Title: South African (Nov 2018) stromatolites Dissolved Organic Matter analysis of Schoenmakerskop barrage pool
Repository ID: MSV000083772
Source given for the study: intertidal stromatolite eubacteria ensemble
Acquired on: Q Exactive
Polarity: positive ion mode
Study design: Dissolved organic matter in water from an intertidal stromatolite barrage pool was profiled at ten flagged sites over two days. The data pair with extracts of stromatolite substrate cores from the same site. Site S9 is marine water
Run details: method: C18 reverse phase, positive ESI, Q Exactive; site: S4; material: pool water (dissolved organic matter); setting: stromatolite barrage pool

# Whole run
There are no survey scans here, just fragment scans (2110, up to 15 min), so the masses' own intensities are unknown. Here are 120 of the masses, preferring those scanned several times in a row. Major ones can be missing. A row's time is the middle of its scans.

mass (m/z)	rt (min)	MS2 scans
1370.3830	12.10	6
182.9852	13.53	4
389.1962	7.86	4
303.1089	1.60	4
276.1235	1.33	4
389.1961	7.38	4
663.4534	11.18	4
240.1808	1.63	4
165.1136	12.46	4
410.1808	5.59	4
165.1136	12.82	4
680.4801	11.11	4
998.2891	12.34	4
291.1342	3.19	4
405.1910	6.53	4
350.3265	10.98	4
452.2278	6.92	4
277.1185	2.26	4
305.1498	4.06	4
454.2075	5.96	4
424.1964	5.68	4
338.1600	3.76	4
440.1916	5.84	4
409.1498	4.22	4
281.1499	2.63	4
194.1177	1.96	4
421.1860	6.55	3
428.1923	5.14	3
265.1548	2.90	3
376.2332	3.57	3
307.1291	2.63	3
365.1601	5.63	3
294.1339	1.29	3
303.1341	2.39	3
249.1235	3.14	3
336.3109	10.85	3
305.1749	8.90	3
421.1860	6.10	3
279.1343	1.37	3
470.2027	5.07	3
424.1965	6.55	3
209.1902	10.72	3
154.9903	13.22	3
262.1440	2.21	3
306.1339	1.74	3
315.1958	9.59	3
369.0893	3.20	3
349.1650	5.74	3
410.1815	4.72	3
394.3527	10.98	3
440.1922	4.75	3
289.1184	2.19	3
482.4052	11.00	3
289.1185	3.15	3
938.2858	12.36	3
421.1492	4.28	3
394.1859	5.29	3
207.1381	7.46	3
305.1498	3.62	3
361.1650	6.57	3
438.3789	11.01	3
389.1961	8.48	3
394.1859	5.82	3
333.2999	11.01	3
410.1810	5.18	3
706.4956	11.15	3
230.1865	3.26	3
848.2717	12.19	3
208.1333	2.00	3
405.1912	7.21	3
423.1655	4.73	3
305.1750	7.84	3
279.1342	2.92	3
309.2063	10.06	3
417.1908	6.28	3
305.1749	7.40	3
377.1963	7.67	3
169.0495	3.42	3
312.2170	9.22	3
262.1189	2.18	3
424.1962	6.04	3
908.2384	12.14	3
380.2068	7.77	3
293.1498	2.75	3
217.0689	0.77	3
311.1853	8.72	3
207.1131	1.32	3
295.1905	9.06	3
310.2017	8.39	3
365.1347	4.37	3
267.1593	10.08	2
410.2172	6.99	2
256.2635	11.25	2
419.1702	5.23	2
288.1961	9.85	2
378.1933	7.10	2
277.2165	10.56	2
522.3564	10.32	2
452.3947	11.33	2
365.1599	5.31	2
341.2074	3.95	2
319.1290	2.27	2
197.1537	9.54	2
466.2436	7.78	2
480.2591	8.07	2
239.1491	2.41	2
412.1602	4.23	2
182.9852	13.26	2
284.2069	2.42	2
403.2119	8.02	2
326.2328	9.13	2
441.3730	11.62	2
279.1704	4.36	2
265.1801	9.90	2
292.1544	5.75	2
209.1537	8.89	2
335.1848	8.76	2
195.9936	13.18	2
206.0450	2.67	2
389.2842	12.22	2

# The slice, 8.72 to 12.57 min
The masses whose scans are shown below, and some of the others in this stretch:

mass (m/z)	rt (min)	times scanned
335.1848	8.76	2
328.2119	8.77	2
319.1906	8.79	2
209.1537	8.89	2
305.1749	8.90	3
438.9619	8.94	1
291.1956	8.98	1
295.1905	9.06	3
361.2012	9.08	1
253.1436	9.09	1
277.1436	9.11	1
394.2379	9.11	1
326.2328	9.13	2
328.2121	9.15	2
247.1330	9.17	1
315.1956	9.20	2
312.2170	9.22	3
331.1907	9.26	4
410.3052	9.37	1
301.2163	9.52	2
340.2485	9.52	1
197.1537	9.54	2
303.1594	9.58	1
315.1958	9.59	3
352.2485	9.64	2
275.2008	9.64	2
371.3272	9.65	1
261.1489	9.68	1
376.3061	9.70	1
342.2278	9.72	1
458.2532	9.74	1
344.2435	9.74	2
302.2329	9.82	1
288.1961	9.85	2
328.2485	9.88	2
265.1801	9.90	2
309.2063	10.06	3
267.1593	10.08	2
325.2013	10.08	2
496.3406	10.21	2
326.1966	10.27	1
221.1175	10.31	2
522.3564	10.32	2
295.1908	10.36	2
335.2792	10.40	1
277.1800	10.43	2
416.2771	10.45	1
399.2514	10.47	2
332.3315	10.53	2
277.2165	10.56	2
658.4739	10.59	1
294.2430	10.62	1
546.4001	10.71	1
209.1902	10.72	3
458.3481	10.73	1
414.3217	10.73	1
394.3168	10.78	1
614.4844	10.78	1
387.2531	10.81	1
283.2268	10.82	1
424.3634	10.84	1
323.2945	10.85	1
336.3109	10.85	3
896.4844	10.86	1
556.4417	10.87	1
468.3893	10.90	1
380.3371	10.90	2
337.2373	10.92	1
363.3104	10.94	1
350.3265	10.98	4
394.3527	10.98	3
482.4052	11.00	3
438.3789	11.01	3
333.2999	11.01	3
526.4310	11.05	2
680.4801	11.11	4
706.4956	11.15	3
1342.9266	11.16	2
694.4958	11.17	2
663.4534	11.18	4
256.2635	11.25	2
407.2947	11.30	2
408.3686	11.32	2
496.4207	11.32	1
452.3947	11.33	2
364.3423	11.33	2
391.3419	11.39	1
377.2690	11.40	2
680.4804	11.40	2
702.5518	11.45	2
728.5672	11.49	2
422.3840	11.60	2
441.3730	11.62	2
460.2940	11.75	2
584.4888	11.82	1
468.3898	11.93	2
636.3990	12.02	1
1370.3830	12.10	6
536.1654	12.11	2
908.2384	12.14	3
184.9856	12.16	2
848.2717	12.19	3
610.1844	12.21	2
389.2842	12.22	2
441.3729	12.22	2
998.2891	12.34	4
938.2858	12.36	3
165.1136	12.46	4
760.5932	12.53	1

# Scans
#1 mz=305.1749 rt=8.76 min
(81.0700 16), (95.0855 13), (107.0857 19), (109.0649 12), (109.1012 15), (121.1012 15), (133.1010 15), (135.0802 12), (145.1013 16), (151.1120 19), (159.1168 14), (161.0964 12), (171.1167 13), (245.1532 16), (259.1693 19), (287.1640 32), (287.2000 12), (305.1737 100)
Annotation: The ion is C18H25O4+. (p = 1.00).
Peak formulas, by exact mass: 305.1737 = C18H25O4+ precursor | 287.1640 = C18H23O3+ (loss of H2O) | 259.1693 = C17H23O2+ (loss of CH2O2) | 245.1532 = C16H21O2+ (loss of C2H4O2) | 171.1167 = C13H15+ (loss of C5H10O4) | 161.0964 = C11H13O+ (loss of C7H12O3) | 159.1168 = C12H15+ (loss of C6H10O4) | 151.1120 = C10H15O+ (loss of C8H10O3) | 145.1013 = C11H13+ (loss of C7H12O4) | 109.1012 = C8H13+ (loss of C10H12O4) | 109.0649 = C7H9O+ (loss of C11H16O3) | 107.0857 = C8H11+ (loss of C10H14O4) | 95.0855 = C7H11+ | 81.0700 = C6H9+

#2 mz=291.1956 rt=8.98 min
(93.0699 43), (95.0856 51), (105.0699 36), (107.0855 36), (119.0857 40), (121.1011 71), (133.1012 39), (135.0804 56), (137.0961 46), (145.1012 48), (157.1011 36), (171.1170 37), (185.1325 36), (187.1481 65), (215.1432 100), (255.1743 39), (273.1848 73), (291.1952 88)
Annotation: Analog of (5alpha)-Estrane-3,17-dione (CC12CCC3C4CCC(=O)CC4CCC3C1CCC2=O); mass difference +15.9949, +O. That gives C18H26O3 ([M+H]+). The scaffold is a hypothesis.
Peak formulas, by exact mass: 291.1952 = C18H27O3+ precursor | 273.1848 = C18H25O2+ (loss of H2O) | 255.1743 = C18H23O+ (loss of 2 H2O) | 215.1432 = C15H19O+ (loss of C3H8O2) | 187.1481 = C14H19+ (loss of C4H8O3) | 185.1325 = C14H17+ (loss of C4H10O3) | 171.1170 = C13H15+ (loss of C5H12O3) | 157.1011 = C12H13+ (loss of C6H14O3) | 145.1012 = C11H13+ (loss of C7H14O3) | 137.0961 = C9H13O+ (loss of C9H14O2) | 119.0857 = C9H11+ (loss of C9H16O3) | 107.0855 = C8H11+ (loss of C10H16O3) | 105.0699 = C8H9+ (loss of C10H18O3) | 95.0856 = C7H11+ (loss of C11H16O3) | 93.0699 = C7H9+ (loss of C11H18O3)

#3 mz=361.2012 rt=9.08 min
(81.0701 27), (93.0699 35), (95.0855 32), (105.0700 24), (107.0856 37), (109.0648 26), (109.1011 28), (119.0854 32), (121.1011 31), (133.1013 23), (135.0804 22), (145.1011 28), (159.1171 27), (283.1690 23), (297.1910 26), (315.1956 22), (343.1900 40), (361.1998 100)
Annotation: The ion is C21H29O5+. (p = 1.00).
Peak formulas, by exact mass: 361.1998 = C21H29O5+ precursor | 343.1900 = C21H27O4+ (loss of H2O) | 315.1956 = C20H27O3+ (loss of CH2O2) | 283.1690 = C19H23O2+ (loss of C2H6O3) | 159.1171 = C12H15+ | 145.1011 = C11H13+ | 119.0854 = C9H11+ | 109.1011 = C8H13+ | 109.0648 = C7H9O+ | 107.0856 = C8H11+ | 105.0700 = C8H9+ | 95.0855 = C7H11+ | 93.0699 = C7H9+ | 81.0701 = C6H9+

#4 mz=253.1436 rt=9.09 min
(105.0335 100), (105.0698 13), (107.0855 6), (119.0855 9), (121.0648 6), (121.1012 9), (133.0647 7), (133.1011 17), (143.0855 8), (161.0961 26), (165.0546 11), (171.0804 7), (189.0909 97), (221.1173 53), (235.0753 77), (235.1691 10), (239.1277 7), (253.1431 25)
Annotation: Likely formula C14H20O4 ([M+H]+, ion C14H21O4+). (p = 0.95).
Peak formulas, by exact mass: 253.1431 = C14H21O4+ precursor | 239.1277 = C13H19O4+ (loss of CH2) | 221.1173 = C13H17O3+ (loss of CH4O) | 189.0909 = C12H13O2+ | 171.0804 = C12H11O+ | 165.0546 = C9H9O3+ (loss of C5H12O) | 161.0961 = C11H13O+ (loss of C3H8O3) | 143.0855 = C11H11+ | 133.0647 = C9H9O+ (loss of C5H12O3) | 121.0648 = C8H9O+ (loss of C6H12O3) | 119.0855 = C9H11+ (loss of C5H10O4) | 107.0855 = C8H11+ (loss of C6H10O4) | 105.0698 = C8H9+ (loss of C6H12O4) | 105.0335 = C7H5O+ (loss of C7H16O3)

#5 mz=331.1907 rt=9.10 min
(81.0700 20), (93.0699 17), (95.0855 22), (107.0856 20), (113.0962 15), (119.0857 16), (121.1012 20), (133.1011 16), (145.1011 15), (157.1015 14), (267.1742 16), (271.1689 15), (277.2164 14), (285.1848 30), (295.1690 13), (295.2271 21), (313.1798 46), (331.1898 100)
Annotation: The ion is C20H27O4+. (p = 1.00).
Peak formulas, by exact mass: 331.1898 = C20H27O4+ precursor | 313.1798 = C20H25O3+ (loss of H2O) | 295.1690 = C20H23O2+ (loss of 2 H2O) | 285.1848 = C19H25O2+ (loss of CH2O2) | 271.1689 = C18H23O2+ (loss of C2H4O2) | 267.1742 = C19H23O+ (loss of CH2O2 + H2O) | 157.1015 = C12H13+ (loss of C8H14O4) | 145.1011 = C11H13+ (loss of C9H14O4) | 119.0857 = C9H11+ | 113.0962 = C7H13O+ | 107.0856 = C8H11+ | 95.0855 = C7H11+ | 93.0699 = C7H9+ | 81.0700 = C6H9+

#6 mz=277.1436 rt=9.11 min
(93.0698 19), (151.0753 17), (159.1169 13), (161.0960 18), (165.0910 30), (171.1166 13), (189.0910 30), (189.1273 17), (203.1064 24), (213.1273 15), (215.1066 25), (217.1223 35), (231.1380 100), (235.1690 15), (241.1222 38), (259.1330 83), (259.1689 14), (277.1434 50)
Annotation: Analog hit: Terrecyclic Acid | C=C1C(=O)CC2C3CCC(C(=O)O)C12CC3(C)C | [M+H]+ | delta +27.9949 | +CO. Likely C16H20O4, observed as [M+H]+. Treat the relationship as a lead only.
Peak formulas, by exact mass: 277.1434 = C16H21O4+ precursor | 259.1330 = C16H19O3+ (loss of H2O) | 241.1222 = C16H17O2+ (loss of 2 H2O) | 231.1380 = C15H19O2+ (loss of CH2O2) | 217.1223 = C14H17O2+ (loss of C2H4O2) | 213.1273 = C15H17O+ (loss of CH2O2 + H2O) | 203.1064 = C13H15O2+ (loss of C3H6O2) | 189.1273 = C13H17O+ (loss of C3H4O3) | 189.0910 = C12H13O2+ (loss of C4H8O2) | 171.1166 = C13H15+ (loss of C3H6O4) | 165.0910 = C10H13O2+ (loss of C6H8O2) | 161.0960 = C11H13O+ (loss of C5H8O3) | 159.1169 = C12H15+ (loss of C4H6O4) | 151.0753 = C9H11O2+ (loss of C7H10O2) | 93.0698 = C7H9+ (loss of C9H12O4)

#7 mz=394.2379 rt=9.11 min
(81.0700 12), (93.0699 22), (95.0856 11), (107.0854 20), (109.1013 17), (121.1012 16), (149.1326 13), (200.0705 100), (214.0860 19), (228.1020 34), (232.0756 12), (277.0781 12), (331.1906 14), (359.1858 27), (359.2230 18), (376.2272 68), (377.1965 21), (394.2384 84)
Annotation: Ion formula probably C25H32NO3+. (p = 0.79).
Peak formulas, by exact mass: 394.2384 = C25H32NO3+ precursor | 376.2272 = C25H30NO2+ (loss of H2O) | 228.1020 = C14H14NO2+ (loss of C11H18O) | 214.0860 = C13H12NO2+ (loss of C12H20O) | 200.0705 = C12H10NO2+ (loss of C13H22O) | 149.1326 = C11H17+ | 109.1013 = C8H13+ | 107.0854 = C8H11+ | 95.0856 = C7H11+ | 93.0699 = C7H9+ | 81.0700 = C6H9+

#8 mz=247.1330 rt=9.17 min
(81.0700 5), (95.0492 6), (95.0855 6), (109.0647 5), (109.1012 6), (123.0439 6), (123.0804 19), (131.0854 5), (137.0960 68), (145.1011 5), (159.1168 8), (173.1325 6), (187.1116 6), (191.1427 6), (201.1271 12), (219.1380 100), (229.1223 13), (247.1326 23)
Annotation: The ion is C15H19O3+. (p = 1.00).
Peak formulas, by exact mass: 247.1326 = C15H19O3+ precursor | 229.1223 = C15H17O2+ (loss of H2O) | 219.1380 = C14H19O2+ (loss of CO) | 201.1271 = C14H17O+ (loss of CH2O2) | 191.1427 = C13H19O+ (loss of C2O2) | 187.1116 = C13H15O+ (loss of C2H4O2) | 173.1325 = C13H17+ (loss of C2H2O3) | 159.1168 = C12H15+ (loss of C3H4O3) | 145.1011 = C11H13+ (loss of C4H6O3) | 137.0960 = C9H13O+ (loss of C6H6O2) | 131.0854 = C10H11+ (loss of C5H8O3) | 123.0439 = C7H7O2+ (loss of C8H12O) | 109.1012 = C8H13+ (loss of C7H6O3) | 109.0647 = C7H9O+ (loss of C8H10O2) | 95.0855 = C7H11+ (loss of C8H8O3) | 95.0492 = C6H7O+ (loss of C9H12O2) | 81.0700 = C6H9+ (loss of C9H10O3)

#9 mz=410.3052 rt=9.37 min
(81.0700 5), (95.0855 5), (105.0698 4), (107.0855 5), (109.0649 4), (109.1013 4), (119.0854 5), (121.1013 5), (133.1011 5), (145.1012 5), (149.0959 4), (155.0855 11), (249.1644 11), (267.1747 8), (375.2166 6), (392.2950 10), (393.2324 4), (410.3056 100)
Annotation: Ion formula probably C27H40NO2+. (p = 0.90).
Peak formulas, by exact mass: 410.3056 = C27H40NO2+ precursor | 392.2950 = C27H38NO+ (loss of H2O) | 267.1747 = C19H23O+ (loss of C8H17NO) | 249.1644 = C19H21+ (loss of C8H19NO2) | 155.0855 = C12H11+ | 149.0959 = C10H13O+ | 145.1012 = C11H13+ | 119.0854 = C9H11+ | 109.1013 = C8H13+ | 109.0649 = C7H9O+ | 107.0855 = C8H11+ | 105.0698 = C8H9+ | 95.0855 = C7H11+ | 81.0700 = C6H9+

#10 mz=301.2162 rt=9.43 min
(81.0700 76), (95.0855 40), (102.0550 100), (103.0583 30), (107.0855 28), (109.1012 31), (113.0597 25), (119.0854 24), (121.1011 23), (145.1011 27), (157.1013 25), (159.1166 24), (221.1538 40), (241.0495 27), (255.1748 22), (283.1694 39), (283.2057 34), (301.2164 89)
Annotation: The ion is C20H29O2+. (p = 0.99).
Peak formulas, by exact mass: 301.2164 = C20H29O2+ precursor | 283.2057 = C20H27O+ (loss of H2O) | 255.1748 = C18H23O+ (loss of C2H6O) | 221.1538 = C14H21O2+ (loss of C6H8) | 159.1166 = C12H15+ (loss of C8H14O2) | 157.1013 = C12H13+ (loss of C8H16O2) | 145.1011 = C11H13+ (loss of C9H16O2) | 119.0854 = C9H11+ (loss of C11H18O2) | 113.0597 = C6H9O2+ (loss of C14H20) | 109.1012 = C8H13+ (loss of C12H16O2) | 107.0855 = C8H11+ (loss of C12H18O2) | 95.0855 = C7H11+ | 81.0700 = C6H9+

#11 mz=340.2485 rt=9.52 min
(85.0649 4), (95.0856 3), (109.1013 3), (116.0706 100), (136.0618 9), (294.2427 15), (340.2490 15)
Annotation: Likely formula C19H33NO4 ([M+H]+, ion C19H34NO4+). (p = 0.98). Class: Carboxylic acids and derivatives.
Peak formulas, by exact mass: 340.2490 = C19H34NO4+ precursor | 294.2427 = C18H32NO2+ (loss of CH2O2) | 116.0706 = C5H10NO2+

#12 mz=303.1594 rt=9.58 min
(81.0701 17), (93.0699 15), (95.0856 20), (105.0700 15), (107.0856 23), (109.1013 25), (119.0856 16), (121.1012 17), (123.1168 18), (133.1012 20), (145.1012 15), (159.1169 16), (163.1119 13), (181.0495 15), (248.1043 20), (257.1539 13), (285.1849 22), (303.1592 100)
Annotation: The ion is C18H23O4+. A better scan would help confirm this. (p = 0.94).
Peak formulas, by exact mass: 303.1592 = C18H23O4+ precursor | 257.1539 = C17H21O2+ (loss of CH2O2) | 248.1043 = C14H16O4+• | 181.0495 = C9H9O4+ (loss of C9H14) | 163.1119 = C11H15O+ (loss of C7H8O3) | 159.1169 = C12H15+ (loss of C6H8O4) | 145.1012 = C11H13+ (loss of C7H10O4) | 123.1168 = C9H15+ (loss of C9H8O4) | 119.0856 = C9H11+ (loss of C9H12O4) | 109.1013 = C8H13+ (loss of C10H10O4) | 107.0856 = C8H11+ (loss of C10H12O4) | 105.0700 = C8H9+ (loss of C10H14O4) | 95.0856 = C7H11+ | 93.0699 = C7H9+ | 81.0701 = C6H9+

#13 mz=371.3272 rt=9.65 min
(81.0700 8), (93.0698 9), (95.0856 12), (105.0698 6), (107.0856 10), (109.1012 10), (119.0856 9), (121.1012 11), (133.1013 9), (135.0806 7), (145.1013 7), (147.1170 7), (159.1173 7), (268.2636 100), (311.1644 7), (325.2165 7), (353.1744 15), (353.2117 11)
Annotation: The ion is C21H43N2O3+. (p = 0.95).
Peak formulas, by exact mass: 268.2636 = C17H34NO+ (loss of C4H9NO2) | 159.1173 = C12H15+ | 147.1170 = C11H15+ | 145.1013 = C11H13+ | 119.0856 = C9H11+ | 109.1012 = C8H13+ | 107.0856 = C8H11+ | 105.0698 = C8H9+ | 95.0856 = C7H11+ | 93.0698 = C7H9+ | 81.0700 = C6H9+

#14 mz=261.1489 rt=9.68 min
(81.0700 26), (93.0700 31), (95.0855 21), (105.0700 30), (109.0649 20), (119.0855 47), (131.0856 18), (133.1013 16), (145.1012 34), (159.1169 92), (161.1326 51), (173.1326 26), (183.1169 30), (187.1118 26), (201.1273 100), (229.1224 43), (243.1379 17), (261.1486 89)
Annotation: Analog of 7alpha-Hydroxydehydrocostus lactone (C=C1CCC2(O)C(=C)C(=O)OC2C2C(=C)CCC12); mass difference +14.0157, +CH2. Formula C16H20O3, [M+H]+. The link is tentative.
Peak formulas, by exact mass: 261.1486 = C16H21O3+ precursor | 243.1379 = C16H19O2+ (loss of H2O) | 229.1224 = C15H17O2+ (loss of CH4O) | 201.1273 = C14H17O+ (loss of C2H4O2) | 187.1118 = C13H15O+ (loss of C3H6O2) | 183.1169 = C14H15+ (loss of C2H6O3) | 173.1326 = C13H17+ (loss of C3H4O3) | 161.1326 = C12H17+ (loss of C4H4O3) | 159.1169 = C12H15+ (loss of C4H6O3) | 145.1012 = C11H13+ (loss of C5H8O3) | 131.0856 = C10H11+ (loss of C6H10O3) | 119.0855 = C9H11+ (loss of C7H10O3) | 109.0649 = C7H9O+ (loss of C9H12O2) | 105.0700 = C8H9+ (loss of C8H12O3) | 95.0855 = C7H11+ (loss of C9H10O3) | 93.0700 = C7H9+ (loss of C9H12O3) | 81.0700 = C6H9+ (loss of C10H12O3)

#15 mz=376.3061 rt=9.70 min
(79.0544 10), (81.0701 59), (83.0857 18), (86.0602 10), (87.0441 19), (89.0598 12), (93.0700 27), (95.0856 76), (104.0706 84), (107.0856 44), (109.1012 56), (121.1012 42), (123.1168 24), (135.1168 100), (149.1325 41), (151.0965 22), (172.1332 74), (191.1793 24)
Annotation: Ion formula probably C20H42NO5+. (p = 0.80).
Peak formulas, by exact mass: 191.1793 = C14H23+ | 172.1332 = C9H18NO2+ | 151.0965 = C6H15O4+ | 149.1325 = C11H17+ | 135.1168 = C10H15+ | 123.1168 = C9H15+ | 109.1012 = C8H13+ | 107.0856 = C8H11+ | 95.0856 = C7H11+ | 93.0700 = C7H9+ | 87.0441 = C4H7O2+ | 83.0857 = C6H11+ | 81.0701 = C6H9+ | 79.0544 = C6H7+

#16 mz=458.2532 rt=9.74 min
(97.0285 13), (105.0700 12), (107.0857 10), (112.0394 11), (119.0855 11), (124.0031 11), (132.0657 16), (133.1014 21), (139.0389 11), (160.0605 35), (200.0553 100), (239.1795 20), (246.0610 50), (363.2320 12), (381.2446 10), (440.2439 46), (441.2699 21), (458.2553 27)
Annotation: Ion formula probably C26H36NO6+. (p = 0.59).
Chance of each structure for C26H35NO6 [M+H]+: 0.14 Lactimidomycin, CC(=CC(C)C(=O)CC(O)CC1CC(=O)NC(=O)C1)C1OC(=O)C=CCCC=CC=CC1C | 0.86 other
Peak formulas, by exact mass: 458.2553 = C26H36NO6+ precursor | 440.2439 = C26H34NO5+ (loss of H2O) | 363.2320 = C25H31O2+ (loss of CH5NO4) | 239.1795 = C18H23+ | 200.0553 = C8H10NO5+ | 160.0605 = C6H10NO4+ | 139.0389 = C7H7O3+ | 132.0657 = C5H10NO3+ | 119.0855 = C9H11+ | 112.0394 = C5H6NO2+ | 107.0857 = C8H11+ | 105.0700 = C8H9+ | 97.0285 = C5H5O2+

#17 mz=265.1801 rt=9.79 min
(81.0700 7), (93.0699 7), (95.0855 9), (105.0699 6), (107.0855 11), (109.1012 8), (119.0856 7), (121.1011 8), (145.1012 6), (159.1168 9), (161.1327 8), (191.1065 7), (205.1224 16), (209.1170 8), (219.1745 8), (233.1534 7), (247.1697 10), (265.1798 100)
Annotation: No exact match. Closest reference: Walleminone, C=C1CC(O)C(O)C(C)C(=O)CC2C1CC2(C)C ([M+H-H2O]+ 235.1693), shifted by +30.0106 (+CH2O). Ion formula C16H25O3+. The scaffold is a hypothesis.
Peak formulas, by exact mass: 265.1798 = C16H25O3+ precursor | 247.1697 = C16H23O2+ (loss of H2O) | 219.1745 = C15H23O+ (loss of CH2O2) | 205.1224 = C13H17O2+ (loss of C3H8O) | 191.1065 = C12H15O2+ (loss of C4H10O) | 161.1327 = C12H17+ (loss of C4H8O3) | 159.1168 = C12H15+ (loss of C4H10O3) | 145.1012 = C11H13+ (loss of C5H12O3) | 119.0856 = C9H11+ (loss of C7H14O3) | 109.1012 = C8H13+ (loss of C8H12O3) | 107.0855 = C8H11+ (loss of C8H14O3) | 105.0699 = C8H9+ (loss of C8H16O3) | 95.0855 = C7H11+ (loss of C9H14O3) | 93.0699 = C7H9+ (loss of C9H16O3) | 81.0700 = C6H9+ (loss of C10H16O3)

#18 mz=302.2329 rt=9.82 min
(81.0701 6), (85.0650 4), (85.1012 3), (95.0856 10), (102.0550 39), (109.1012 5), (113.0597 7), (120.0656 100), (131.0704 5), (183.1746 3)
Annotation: Likely formula C16H31NO4 ([M+H]+, ion C16H32NO4+). (p = 0.96).
Peak formulas, by exact mass: 131.0704 = C6H11O3+ (loss of C10H21NO) | 120.0656 = C4H10NO3+ (loss of C12H22O) | 113.0597 = C6H9O2+ (loss of C10H23NO2) | 109.1012 = C8H13+ (loss of C8H19NO4) | 102.0550 = C4H8NO2+ | 95.0856 = C7H11+ | 85.0650 = C5H9O+ | 81.0701 = C6H9+

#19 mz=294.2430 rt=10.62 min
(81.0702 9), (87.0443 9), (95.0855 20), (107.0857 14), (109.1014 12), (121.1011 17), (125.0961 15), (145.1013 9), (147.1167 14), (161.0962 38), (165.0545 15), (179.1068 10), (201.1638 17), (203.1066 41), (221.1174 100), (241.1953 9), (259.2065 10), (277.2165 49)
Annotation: Likely formula C18H28O2 ([M+NH4]+, ion C18H32NO2+). (p = 0.84).
Peak formulas, by exact mass: 277.2165 = C18H29O2+ (loss of NH3) | 259.2065 = C18H27O+ (loss of H2O + NH3) | 241.1953 = C18H25+ (loss of 2 H2O + NH3) | 201.1638 = C15H21+ | 179.1068 = C11H15O2+ (loss of C7H17N) | 161.0962 = C11H13O+ | 147.1167 = C11H15+ (loss of C7H17NO2) | 145.1013 = C11H13+ | 125.0961 = C8H13O+ (loss of C10H19NO) | 109.1014 = C8H13+ (loss of C10H19NO2) | 107.0857 = C8H11+ (loss of C10H21NO2) | 95.0855 = C7H11+ (loss of C11H21NO2) | 87.0443 = C4H7O2+ | 81.0702 = C6H9+

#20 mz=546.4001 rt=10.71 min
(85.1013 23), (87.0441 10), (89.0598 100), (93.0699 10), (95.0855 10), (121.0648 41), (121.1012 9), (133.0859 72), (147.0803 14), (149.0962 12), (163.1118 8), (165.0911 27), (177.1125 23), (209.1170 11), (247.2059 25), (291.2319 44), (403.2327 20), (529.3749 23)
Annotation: [M+NH4]+ of C29H52O8; a weak lead is CCCCCCCCCc1ccc(OCCOCCOCCOCCOCCOCCOCCO)cc1 or something close to it. (p = 0.52).
Chance of each structure for C29H52O8 [M+NH4]+: 0.23 CCCCCCCCCc1ccc(OCCOCCOCCOCCOCCOCCOCCO)cc1 | 0.11 CCCCCCC(C)(C)c1ccc(OCCOCCOCCOCCOCCOCCOCCO)cc1 | 0.05 CCCCCCCCCc1ccccc1OCCOCCOCCOCCOCCOCCOCCO | 0.04 CCC(C)CCC(CC)c1ccc(OCCOCCOCCOCCOCCOCCOCCO)cc1 | 0.57 other
Peak formulas, by exact mass: 529.3749 = C29H53O8+ (loss of NH3) | 403.2327 = C20H35O8+ (loss of C9H21N) | 291.2319 = C19H31O2+ | 247.2059 = C17H27O+ | 209.1170 = C12H17O3+ | 165.0911 = C10H13O2+ | 163.1118 = C11H15O+ | 149.0962 = C10H13O+ | 147.0803 = C10H11O+ | 121.0648 = C8H9O+ | 95.0855 = C7H11+ | 93.0699 = C7H9+ | 87.0441 = C4H7O2+ | 85.1013 = C6H13+

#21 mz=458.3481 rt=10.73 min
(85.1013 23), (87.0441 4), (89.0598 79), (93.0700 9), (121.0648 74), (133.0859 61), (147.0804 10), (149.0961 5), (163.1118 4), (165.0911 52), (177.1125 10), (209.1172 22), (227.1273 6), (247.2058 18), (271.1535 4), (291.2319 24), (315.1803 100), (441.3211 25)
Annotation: Likely formula C25H44O6 ([M+NH4]+, ion C25H48NO6+). (p = 1.00). Class: Benzene and substituted derivatives.
Chance of each structure for C25H44O6 [M+NH4]+: 0.28 CCCCCCC(C)(C)c1ccc(OCCOCCOCCOCCOCCO)cc1 | 0.14 CCCCCCCCCc1ccc(OCCOCCOCCOCCOCCO)cc1 | 0.58 other
Peak formulas, by exact mass: 441.3211 = C25H45O6+ (loss of NH3) | 315.1803 = C16H27O6+ (loss of C9H21N) | 247.2058 = C17H27O+ | 227.1273 = C12H19O4+ | 209.1172 = C12H17O3+ | 165.0911 = C10H13O2+ | 149.0961 = C10H13O+ | 147.0804 = C10H11O+ | 121.0648 = C8H9O+ | 93.0700 = C7H9+ | 85.1013 = C6H13+

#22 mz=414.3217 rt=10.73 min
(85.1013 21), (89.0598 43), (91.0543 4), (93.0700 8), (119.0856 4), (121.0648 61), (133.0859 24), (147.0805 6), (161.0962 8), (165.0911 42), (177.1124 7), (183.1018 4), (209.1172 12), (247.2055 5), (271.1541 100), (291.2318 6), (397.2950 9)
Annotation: Likely formula C23H40O5 ([M+NH4]+, ion C23H44NO5+). (p = 1.00).
Peak formulas, by exact mass: 397.2950 = C23H41O5+ (loss of NH3) | 271.1541 = C14H23O5+ (loss of C9H21N) | 209.1172 = C12H17O3+ | 183.1018 = C10H15O3+ | 165.0911 = C10H13O2+ | 161.0962 = C11H13O+ | 147.0805 = C10H11O+ | 121.0648 = C8H9O+ | 119.0856 = C9H11+ | 93.0700 = C7H9+ | 85.1013 = C6H13+

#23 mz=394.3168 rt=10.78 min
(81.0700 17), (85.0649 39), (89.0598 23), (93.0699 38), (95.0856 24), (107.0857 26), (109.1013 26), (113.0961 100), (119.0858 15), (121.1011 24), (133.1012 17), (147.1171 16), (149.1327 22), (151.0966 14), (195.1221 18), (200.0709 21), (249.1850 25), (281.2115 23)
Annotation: Likely formula C20H40O6 ([M+NH4]+, ion C20H44NO6+). (p = 0.77).
Peak formulas, by exact mass: 281.2115 = C17H29O3+ | 195.1221 = C8H19O5+ (loss of C12H25NO) | 151.0966 = C6H15O4+ | 149.1327 = C11H17+ | 147.1171 = C11H15+ | 119.0858 = C9H11+ | 113.0961 = C7H13O+ | 109.1013 = C8H13+ | 107.0857 = C8H11+ | 95.0856 = C7H11+ | 93.0699 = C7H9+ | 89.0598 = C4H9O2+ | 85.0649 = C5H9O+ | 81.0700 = C6H9+

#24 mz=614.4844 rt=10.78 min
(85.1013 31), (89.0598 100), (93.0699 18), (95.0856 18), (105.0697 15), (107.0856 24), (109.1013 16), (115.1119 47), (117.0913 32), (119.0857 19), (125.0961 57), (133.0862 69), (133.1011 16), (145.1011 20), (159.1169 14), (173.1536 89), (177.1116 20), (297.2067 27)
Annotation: Ion formula probably C31H68NO10+. (p = 0.69).
Chance of each structure for C31H64O10 [M+NH4]+: 0.19 CCCCCCCCCCCCCOCCOCCOCCOCCOCCOCCOCCOCCOCCO | 0.06 CCCCCCCOCCOCCOCCOCCOCCOCCOCCOCCOCCOCCCCCC | 0.75 other
Peak formulas, by exact mass: 297.2067 = C17H29O4+ | 177.1116 = C8H17O4+ | 173.1536 = C10H21O2+ | 159.1169 = C12H15+ | 145.1011 = C11H13+ | 125.0961 = C8H13O+ | 119.0857 = C9H11+ | 117.0913 = C6H13O2+ | 115.1119 = C7H15O+ | 109.1013 = C8H13+ | 107.0856 = C8H11+ | 105.0697 = C8H9+ | 95.0856 = C7H11+ | 93.0699 = C7H9+ | 89.0598 = C4H9O2+ | 85.1013 = C6H13+

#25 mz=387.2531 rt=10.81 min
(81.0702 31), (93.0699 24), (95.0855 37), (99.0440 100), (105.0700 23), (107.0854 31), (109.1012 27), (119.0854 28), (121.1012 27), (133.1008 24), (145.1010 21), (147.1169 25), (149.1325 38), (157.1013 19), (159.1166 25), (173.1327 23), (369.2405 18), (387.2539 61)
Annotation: The ion is C24H35O4+. (p = 1.00). Class: Steroids and steroid derivatives.
Peak formulas, by exact mass: 387.2539 = C24H35O4+ precursor | 173.1327 = C13H17+ | 159.1166 = C12H15+ | 157.1013 = C12H13+ | 149.1325 = C11H17+ | 147.1169 = C11H15+ | 145.1010 = C11H13+ | 119.0854 = C9H11+ | 109.1012 = C8H13+ | 107.0854 = C8H11+ | 105.0700 = C8H9+ | 99.0440 = C5H7O2+ | 95.0855 = C7H11+ | 93.0699 = C7H9+ | 81.0702 = C6H9+

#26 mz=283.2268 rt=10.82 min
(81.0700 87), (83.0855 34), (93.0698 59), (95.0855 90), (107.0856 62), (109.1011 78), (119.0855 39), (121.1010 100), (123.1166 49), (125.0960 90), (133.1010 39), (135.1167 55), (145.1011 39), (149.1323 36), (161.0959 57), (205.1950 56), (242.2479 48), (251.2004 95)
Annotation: A weak lead: FA 16:2;O methyl ester, C17H30O3, [M+H]+. (p = 0.79).
Peak formulas, by exact mass: 251.2004 = C16H27O2+ (loss of CH4O) | 205.1950 = C15H25+ (loss of C2H6O3) | 149.1323 = C11H17+ (loss of C6H14O3) | 145.1011 = C11H13+ | 135.1167 = C10H15+ (loss of C7H16O3) | 125.0960 = C8H13O+ (loss of C9H18O2) | 123.1166 = C9H15+ (loss of C8H16O3) | 119.0855 = C9H11+ | 109.1011 = C8H13+ (loss of C9H18O3) | 107.0856 = C8H11+ (loss of C9H20O3) | 95.0855 = C7H11+ (loss of C10H20O3) | 93.0698 = C7H9+ (loss of C10H22O3) | 83.0855 = C6H11+ | 81.0700 = C6H9+

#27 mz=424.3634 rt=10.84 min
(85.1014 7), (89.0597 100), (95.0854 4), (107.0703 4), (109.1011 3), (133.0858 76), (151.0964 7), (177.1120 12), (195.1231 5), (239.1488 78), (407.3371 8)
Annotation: [M+NH4]+ of C22H46O6; a weak lead is Laureth-5, CCCCCCCCCCCCOCCOCCOCCOCCOCCO or something close to it. (p = 0.52). Class: Organooxygen compounds.
Peak formulas, by exact mass: 407.3371 = C22H47O6+ (loss of NH3) | 239.1488 = C10H23O6+ (loss of C12H27N) | 195.1231 = C8H19O5+ | 151.0964 = C6H15O4+ | 95.0854 = C7H11+ | 85.1014 = C6H13+

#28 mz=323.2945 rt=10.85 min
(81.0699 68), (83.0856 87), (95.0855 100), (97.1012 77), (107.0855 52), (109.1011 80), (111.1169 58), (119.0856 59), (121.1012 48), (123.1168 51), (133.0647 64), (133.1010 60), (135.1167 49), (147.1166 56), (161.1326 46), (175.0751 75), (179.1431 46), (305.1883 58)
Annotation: A weak lead: FA 21:1;O, C21H40O3, [M+H-H2O]+. (p = 0.52).
Peak formulas, by exact mass: 179.1431 = C12H19O+ (loss of C9H20O) | 161.1326 = C12H17+ | 147.1166 = C11H15+ | 135.1167 = C10H15+ (loss of C11H24O2) | 123.1168 = C9H15+ | 119.0856 = C9H11+ | 111.1169 = C8H15+ | 109.1011 = C8H13+ | 107.0855 = C8H11+ | 97.1012 = C7H13+ | 95.0855 = C7H11+ | 83.0856 = C6H11+ | 81.0699 = C6H9+

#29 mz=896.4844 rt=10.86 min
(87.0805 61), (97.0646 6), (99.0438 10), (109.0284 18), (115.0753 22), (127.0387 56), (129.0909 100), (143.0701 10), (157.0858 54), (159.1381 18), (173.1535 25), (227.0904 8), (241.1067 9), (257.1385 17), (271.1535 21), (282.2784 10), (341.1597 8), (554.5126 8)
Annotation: Fragments with one fitting formula: 173.1535 C10H21O2+, 159.1381 C9H19O2+, 157.0858 C8H13O3+, 143.0701 C7H11O3+, 129.0909 C7H13O2+, 127.0387 C6H7O3+, 115.0753 C6H11O2+, 109.0284 C6H5O2+, 99.0438 C5H7O2+, 97.0646 C6H9O+, 87.0805 C5H11O+.

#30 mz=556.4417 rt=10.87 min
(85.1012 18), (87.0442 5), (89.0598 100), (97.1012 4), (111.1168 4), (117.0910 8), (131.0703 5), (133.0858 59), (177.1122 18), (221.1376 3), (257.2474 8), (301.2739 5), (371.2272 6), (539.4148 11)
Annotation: [M+NH4]+ of C28H58O9; a weak lead is Octaethylene glycol monododecyl ether, CCCCCCCCCCCCOCCOCCOCCOCCOCCOCCOCCOCCO or something close to it. (p = 0.53). Class: Organooxygen compounds.
Chance of each structure for C28H58O9 [M+NH4]+: 0.41 Octaethylene glycol monododecyl ether, CCCCCCCCCCCCOCCOCCOCCOCCOCCOCCOCCOCCO | 0.59 other
Peak formulas, by exact mass: 539.4148 = C28H59O9+ (loss of NH3) | 371.2272 = C16H35O9+ (loss of C12H27N) | 301.2739 = C18H37O3+ | 257.2474 = C16H33O2+ | 177.1122 = C8H17O4+ | 131.0703 = C6H11O3+ | 117.0910 = C6H13O2+ | 97.1012 = C7H13+ | 89.0598 = C4H9O2+ | 87.0442 = C4H7O2+ | 85.1012 = C6H13+

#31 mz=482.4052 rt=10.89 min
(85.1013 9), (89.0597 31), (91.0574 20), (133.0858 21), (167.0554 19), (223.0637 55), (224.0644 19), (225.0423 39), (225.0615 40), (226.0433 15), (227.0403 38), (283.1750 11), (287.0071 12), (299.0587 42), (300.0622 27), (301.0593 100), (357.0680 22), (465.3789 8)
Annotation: Likely formula C25H52O7 ([M+NH4]+, ion C25H56NO7+).

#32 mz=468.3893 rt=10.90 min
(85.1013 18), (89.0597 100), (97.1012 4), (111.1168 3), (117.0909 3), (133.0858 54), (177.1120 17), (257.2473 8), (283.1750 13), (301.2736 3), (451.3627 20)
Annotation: Likely formula C24H50O7 ([M+NH4]+, ion C24H54NO7+). (p = 0.82). Class: Organooxygen compounds.
Chance of each structure for C24H50O7 [M+NH4]+: 0.23 Hexaethylene glycol monododecyl ether, CCCCCCCCCCCCOCCOCCOCCOCCOCCOCCO | 0.05 CCCCCCCCCCC(C)OCCOCCOCCOCCOCCOCCO (in silico) | 0.72 other
Peak formulas, by exact mass: 451.3627 = C24H51O7+ (loss of NH3) | 283.1750 = C12H27O7+ (loss of C12H27N) | 257.2473 = C16H33O2+ | 97.1012 = C7H13+ | 85.1013 = C6H13+

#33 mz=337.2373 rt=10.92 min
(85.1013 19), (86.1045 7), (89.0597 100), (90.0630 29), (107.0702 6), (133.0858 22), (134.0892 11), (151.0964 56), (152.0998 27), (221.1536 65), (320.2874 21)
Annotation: Likely formula C20H32O4 ([M+H]+, ion C20H33O4+). (p = 0.88).
Peak formulas, by exact mass: 221.1536 = C14H21O2+ (loss of C6H12O2) | 151.0964 = C6H15O4+ (loss of C14H18) | 107.0702 = C4H11O3+ | 85.1013 = C6H13+

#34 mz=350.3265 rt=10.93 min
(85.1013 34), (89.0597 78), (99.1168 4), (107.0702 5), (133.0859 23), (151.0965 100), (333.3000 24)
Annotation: [M+NH4]+ of C19H40O4; a weak lead is 2-[2-(2-tridecoxyethoxy)ethoxy]ethanol, CCCCCCCCCCCCCOCCOCCOCCO or something close to it. (p = 0.57). Class: Organooxygen compounds.
Peak formulas, by exact mass: 333.3000 = C19H41O4+ (loss of NH3) | 151.0965 = C6H15O4+ (loss of C13H29N) | 107.0702 = C4H11O3+ | 85.1013 = C6H13+

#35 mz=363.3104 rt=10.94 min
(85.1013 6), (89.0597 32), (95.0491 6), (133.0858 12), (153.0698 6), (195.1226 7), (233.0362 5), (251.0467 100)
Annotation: The ion is C20H43O5+. Some main peaks are unassigned, so the spectrum may be mixed.

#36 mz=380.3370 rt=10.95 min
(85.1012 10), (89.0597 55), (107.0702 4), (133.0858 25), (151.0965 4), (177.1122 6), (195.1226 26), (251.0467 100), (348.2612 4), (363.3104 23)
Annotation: The ion is C20H46NO5+. (p = 0.99). Class: Organooxygen compounds.
Peak formulas, by exact mass: 363.3104 = C20H43O5+ (loss of NH3) | 195.1226 = C8H19O5+ (loss of C12H27N) | 107.0702 = C4H11O3+ | 85.1012 = C6H13+

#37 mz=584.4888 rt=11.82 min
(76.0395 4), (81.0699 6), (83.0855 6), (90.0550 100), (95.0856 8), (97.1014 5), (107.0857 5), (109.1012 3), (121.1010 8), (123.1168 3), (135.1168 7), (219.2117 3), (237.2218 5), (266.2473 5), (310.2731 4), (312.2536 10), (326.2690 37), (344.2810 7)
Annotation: Ion formula probably C34H66NO6+. (p = 0.87).
Peak formulas, by exact mass: 326.2690 = C19H36NO3+ | 312.2536 = C18H34NO3+ | 310.2731 = C19H36NO2+ | 266.2473 = C17H32NO+ | 237.2218 = C16H29O+ | 135.1168 = C10H15+ | 107.0857 = C8H11+ | 97.1014 = C7H13+ | 95.0856 = C7H11+ | 90.0550 = C3H8NO2+ | 83.0855 = C6H11+ | 81.0699 = C6H9+ | 76.0395 = C2H6NO2+

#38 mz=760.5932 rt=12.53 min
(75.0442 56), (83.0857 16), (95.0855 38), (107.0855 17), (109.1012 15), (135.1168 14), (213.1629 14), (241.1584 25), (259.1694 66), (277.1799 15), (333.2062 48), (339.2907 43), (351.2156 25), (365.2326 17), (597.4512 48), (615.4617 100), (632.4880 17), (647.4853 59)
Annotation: Fragments with one fitting formula: 135.1168 C10H15+, 109.1012 C8H13+, 107.0855 C8H11+, 95.0855 C7H11+, 83.0857 C6H11+, 75.0442 C3H7O2+.

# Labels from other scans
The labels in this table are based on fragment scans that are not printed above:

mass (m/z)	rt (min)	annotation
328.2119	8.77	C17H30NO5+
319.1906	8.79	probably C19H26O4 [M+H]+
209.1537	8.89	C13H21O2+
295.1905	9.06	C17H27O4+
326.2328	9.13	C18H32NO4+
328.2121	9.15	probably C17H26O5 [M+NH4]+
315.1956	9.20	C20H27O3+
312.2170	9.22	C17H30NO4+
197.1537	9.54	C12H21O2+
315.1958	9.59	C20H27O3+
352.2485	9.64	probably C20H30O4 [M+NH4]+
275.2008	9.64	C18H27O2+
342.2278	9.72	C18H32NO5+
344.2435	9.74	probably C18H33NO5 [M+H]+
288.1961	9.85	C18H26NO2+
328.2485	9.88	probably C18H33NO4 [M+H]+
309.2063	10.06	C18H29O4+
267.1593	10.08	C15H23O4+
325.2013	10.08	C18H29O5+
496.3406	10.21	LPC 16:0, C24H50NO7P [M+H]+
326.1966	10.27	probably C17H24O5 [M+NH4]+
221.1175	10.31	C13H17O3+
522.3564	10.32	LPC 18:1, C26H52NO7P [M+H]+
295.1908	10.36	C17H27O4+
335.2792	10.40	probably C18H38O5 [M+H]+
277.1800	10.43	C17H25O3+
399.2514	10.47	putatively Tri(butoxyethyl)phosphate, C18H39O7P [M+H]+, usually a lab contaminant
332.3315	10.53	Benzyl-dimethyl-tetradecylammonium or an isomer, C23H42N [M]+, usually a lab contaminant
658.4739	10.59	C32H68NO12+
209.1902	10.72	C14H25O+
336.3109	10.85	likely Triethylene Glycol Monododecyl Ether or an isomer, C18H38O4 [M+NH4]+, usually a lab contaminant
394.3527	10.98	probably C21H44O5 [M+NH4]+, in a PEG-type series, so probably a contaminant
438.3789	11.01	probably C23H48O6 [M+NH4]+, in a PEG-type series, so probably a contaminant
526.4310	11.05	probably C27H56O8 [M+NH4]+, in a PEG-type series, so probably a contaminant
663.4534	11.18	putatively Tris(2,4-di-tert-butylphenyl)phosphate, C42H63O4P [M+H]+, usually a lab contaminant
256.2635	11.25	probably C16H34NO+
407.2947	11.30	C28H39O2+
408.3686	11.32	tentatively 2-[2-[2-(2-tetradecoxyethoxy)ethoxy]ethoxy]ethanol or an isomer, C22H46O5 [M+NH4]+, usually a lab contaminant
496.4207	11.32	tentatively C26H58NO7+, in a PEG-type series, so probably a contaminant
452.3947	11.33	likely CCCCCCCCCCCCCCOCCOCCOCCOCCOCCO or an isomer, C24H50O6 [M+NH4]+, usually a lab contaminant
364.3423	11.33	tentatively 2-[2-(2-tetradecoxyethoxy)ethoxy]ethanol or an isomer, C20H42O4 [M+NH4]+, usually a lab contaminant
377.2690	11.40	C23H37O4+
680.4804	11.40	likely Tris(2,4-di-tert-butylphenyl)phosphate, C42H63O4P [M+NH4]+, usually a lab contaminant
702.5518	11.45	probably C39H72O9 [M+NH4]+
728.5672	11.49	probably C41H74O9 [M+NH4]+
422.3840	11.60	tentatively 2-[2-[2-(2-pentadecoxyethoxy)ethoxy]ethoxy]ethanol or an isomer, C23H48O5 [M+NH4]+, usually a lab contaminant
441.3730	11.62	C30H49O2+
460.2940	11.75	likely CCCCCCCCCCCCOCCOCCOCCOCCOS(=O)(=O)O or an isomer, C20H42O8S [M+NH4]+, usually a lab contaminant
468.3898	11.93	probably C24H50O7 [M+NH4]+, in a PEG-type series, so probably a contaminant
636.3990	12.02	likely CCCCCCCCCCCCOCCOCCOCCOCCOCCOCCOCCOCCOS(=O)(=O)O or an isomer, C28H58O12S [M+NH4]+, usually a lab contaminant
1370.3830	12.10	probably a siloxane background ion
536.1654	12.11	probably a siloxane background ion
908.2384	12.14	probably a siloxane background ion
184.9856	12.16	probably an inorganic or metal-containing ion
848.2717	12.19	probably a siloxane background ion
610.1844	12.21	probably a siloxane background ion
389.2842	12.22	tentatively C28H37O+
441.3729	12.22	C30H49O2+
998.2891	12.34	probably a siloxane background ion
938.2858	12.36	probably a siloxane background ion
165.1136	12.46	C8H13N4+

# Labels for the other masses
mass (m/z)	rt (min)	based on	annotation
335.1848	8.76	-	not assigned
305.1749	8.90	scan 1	C18H25O4+
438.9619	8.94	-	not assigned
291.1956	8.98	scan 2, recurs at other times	probably C18H26O3 [M+H]+ (perhaps background, or a peak's tail)
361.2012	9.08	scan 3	C21H29O5+
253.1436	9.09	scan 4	probably C14H20O4 [M+H]+
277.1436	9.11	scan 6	probably C16H20O4 [M+H]+
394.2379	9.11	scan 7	tentatively C25H32NO3+
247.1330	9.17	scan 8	C15H19O3+
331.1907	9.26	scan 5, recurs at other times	C20H27O4+ (perhaps background, or a peak's tail)
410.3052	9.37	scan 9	tentatively C27H40NO2+
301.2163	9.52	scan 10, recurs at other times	C20H29O2+ (perhaps background, or a peak's tail)
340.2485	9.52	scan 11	probably C19H33NO4 [M+H]+
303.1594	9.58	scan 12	probably C18H23O4+
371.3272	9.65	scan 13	C21H43N2O3+
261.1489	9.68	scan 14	probably C16H20O3 [M+H]+
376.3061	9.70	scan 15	tentatively C20H42NO5+
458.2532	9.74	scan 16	tentatively C26H36NO6+
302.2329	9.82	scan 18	probably C16H31NO4 [M+H]+
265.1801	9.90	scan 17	C16H25O3+
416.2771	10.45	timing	probably [M+NH4]+ of the molecule that gives 399.2514 (putatively Tri(butoxyethyl)phosphate), usually a lab contaminant
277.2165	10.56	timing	probably [M+H]+ of the molecule that gives 294.2430 (C18H28O2)
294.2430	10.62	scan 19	probably C18H28O2 [M+NH4]+
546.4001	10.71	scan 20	tentatively CCCCCCCCCc1ccc(OCCOCCOCCOCCOCCOCCOCCO)cc1 or an isomer, C29H52O8 [M+NH4]+, usually a lab contaminant
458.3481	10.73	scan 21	probably C25H44O6 [M+NH4]+, in a PEG-type series, so probably a contaminant
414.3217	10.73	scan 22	probably C23H40O5 [M+NH4]+, in a PEG-type series, so probably a contaminant
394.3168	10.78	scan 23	probably C20H40O6 [M+NH4]+
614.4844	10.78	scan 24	tentatively C31H68NO10+
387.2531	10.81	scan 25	C24H35O4+
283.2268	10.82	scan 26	tentatively FA 16:2;O methyl ester, C17H30O3 [M+H]+
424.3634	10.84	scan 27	tentatively Laureth-5 or an isomer, C22H46O6 [M+NH4]+, usually a lab contaminant
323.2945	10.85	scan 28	tentatively FA 21:1;O, C21H40O3 [M+H-H2O]+
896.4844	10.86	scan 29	not assigned
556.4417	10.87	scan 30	tentatively Octaethylene glycol monododecyl ether or an isomer, C28H58O9 [M+NH4]+, usually a lab contaminant
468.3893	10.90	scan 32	probably C24H50O7 [M+NH4]+, in a PEG-type series, so probably a contaminant
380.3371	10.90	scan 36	C20H46NO5+, in a PEG-type series, so probably a contaminant
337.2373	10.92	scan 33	probably C20H32O4 [M+H]+
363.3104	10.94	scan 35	probably C20H43O5+ (the spectrum may be mixed)
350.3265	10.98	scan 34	tentatively 2-[2-(2-tridecoxyethoxy)ethoxy]ethanol or an isomer, C19H40O4 [M+NH4]+, usually a lab contaminant
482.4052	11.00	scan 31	probably C25H52O7 [M+NH4]+, in a PEG-type series, so probably a contaminant
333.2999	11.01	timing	probably [M+H]+ of the molecule that gives 350.3265 (tentatively 2-[2-(2-tridecoxyethoxy)ethoxy]ethanol or an isomer), usually a lab contaminant
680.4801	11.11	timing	probably [M+NH4]+ of the molecule that gives 663.4534 (putatively Tris(2,4-di-tert-butylphenyl)phosphate), usually a lab contaminant
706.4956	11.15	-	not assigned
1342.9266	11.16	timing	probably [2M+NH4]+ of the molecule that gives 663.4534 (putatively Tris(2,4-di-tert-butylphenyl)phosphate), usually a lab contaminant
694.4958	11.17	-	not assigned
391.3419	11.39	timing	probably [M+H]+ of the molecule that gives 408.3686 (C22H46O5), usually a lab contaminant
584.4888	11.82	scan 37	tentatively C34H66NO6+
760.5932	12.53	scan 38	not assigned

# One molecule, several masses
- At 10.47 min, 2 masses probably come from one molecule, putatively Tri(butoxyethyl)phosphate (C18H39O7P), usually a lab contaminant: 399.2514 [M+H]+ and 416.2771 [M+NH4]+.
- At 10.62 min, 2 masses probably come from one molecule, C18H28O2: 294.2430 [M+NH4]+ and 277.2165 [M+H]+.
- At 10.98 min, 2 masses probably come from one molecule, tentatively 2-[2-(2-tridecoxyethoxy)ethoxy]ethanol or an isomer (C19H40O4), usually a lab contaminant: 350.3265 [M+NH4]+ and 333.2999 [M+H]+.
- At 11.18 min, 3 masses probably come from one molecule, putatively Tris(2,4-di-tert-butylphenyl)phosphate (C42H63O4P), usually a lab contaminant: 663.4534 [M+H]+, 680.4801 [M+NH4]+ and 1342.9266 [2M+NH4]+.
- At 11.32 min, 2 masses probably come from one molecule, tentatively 2-[2-[2-(2-tetradecoxyethoxy)ethoxy]ethoxy]ethanol or an isomer (C22H46O5), usually a lab contaminant: 408.3686 [M+NH4]+ and 391.3419 [M+H]+.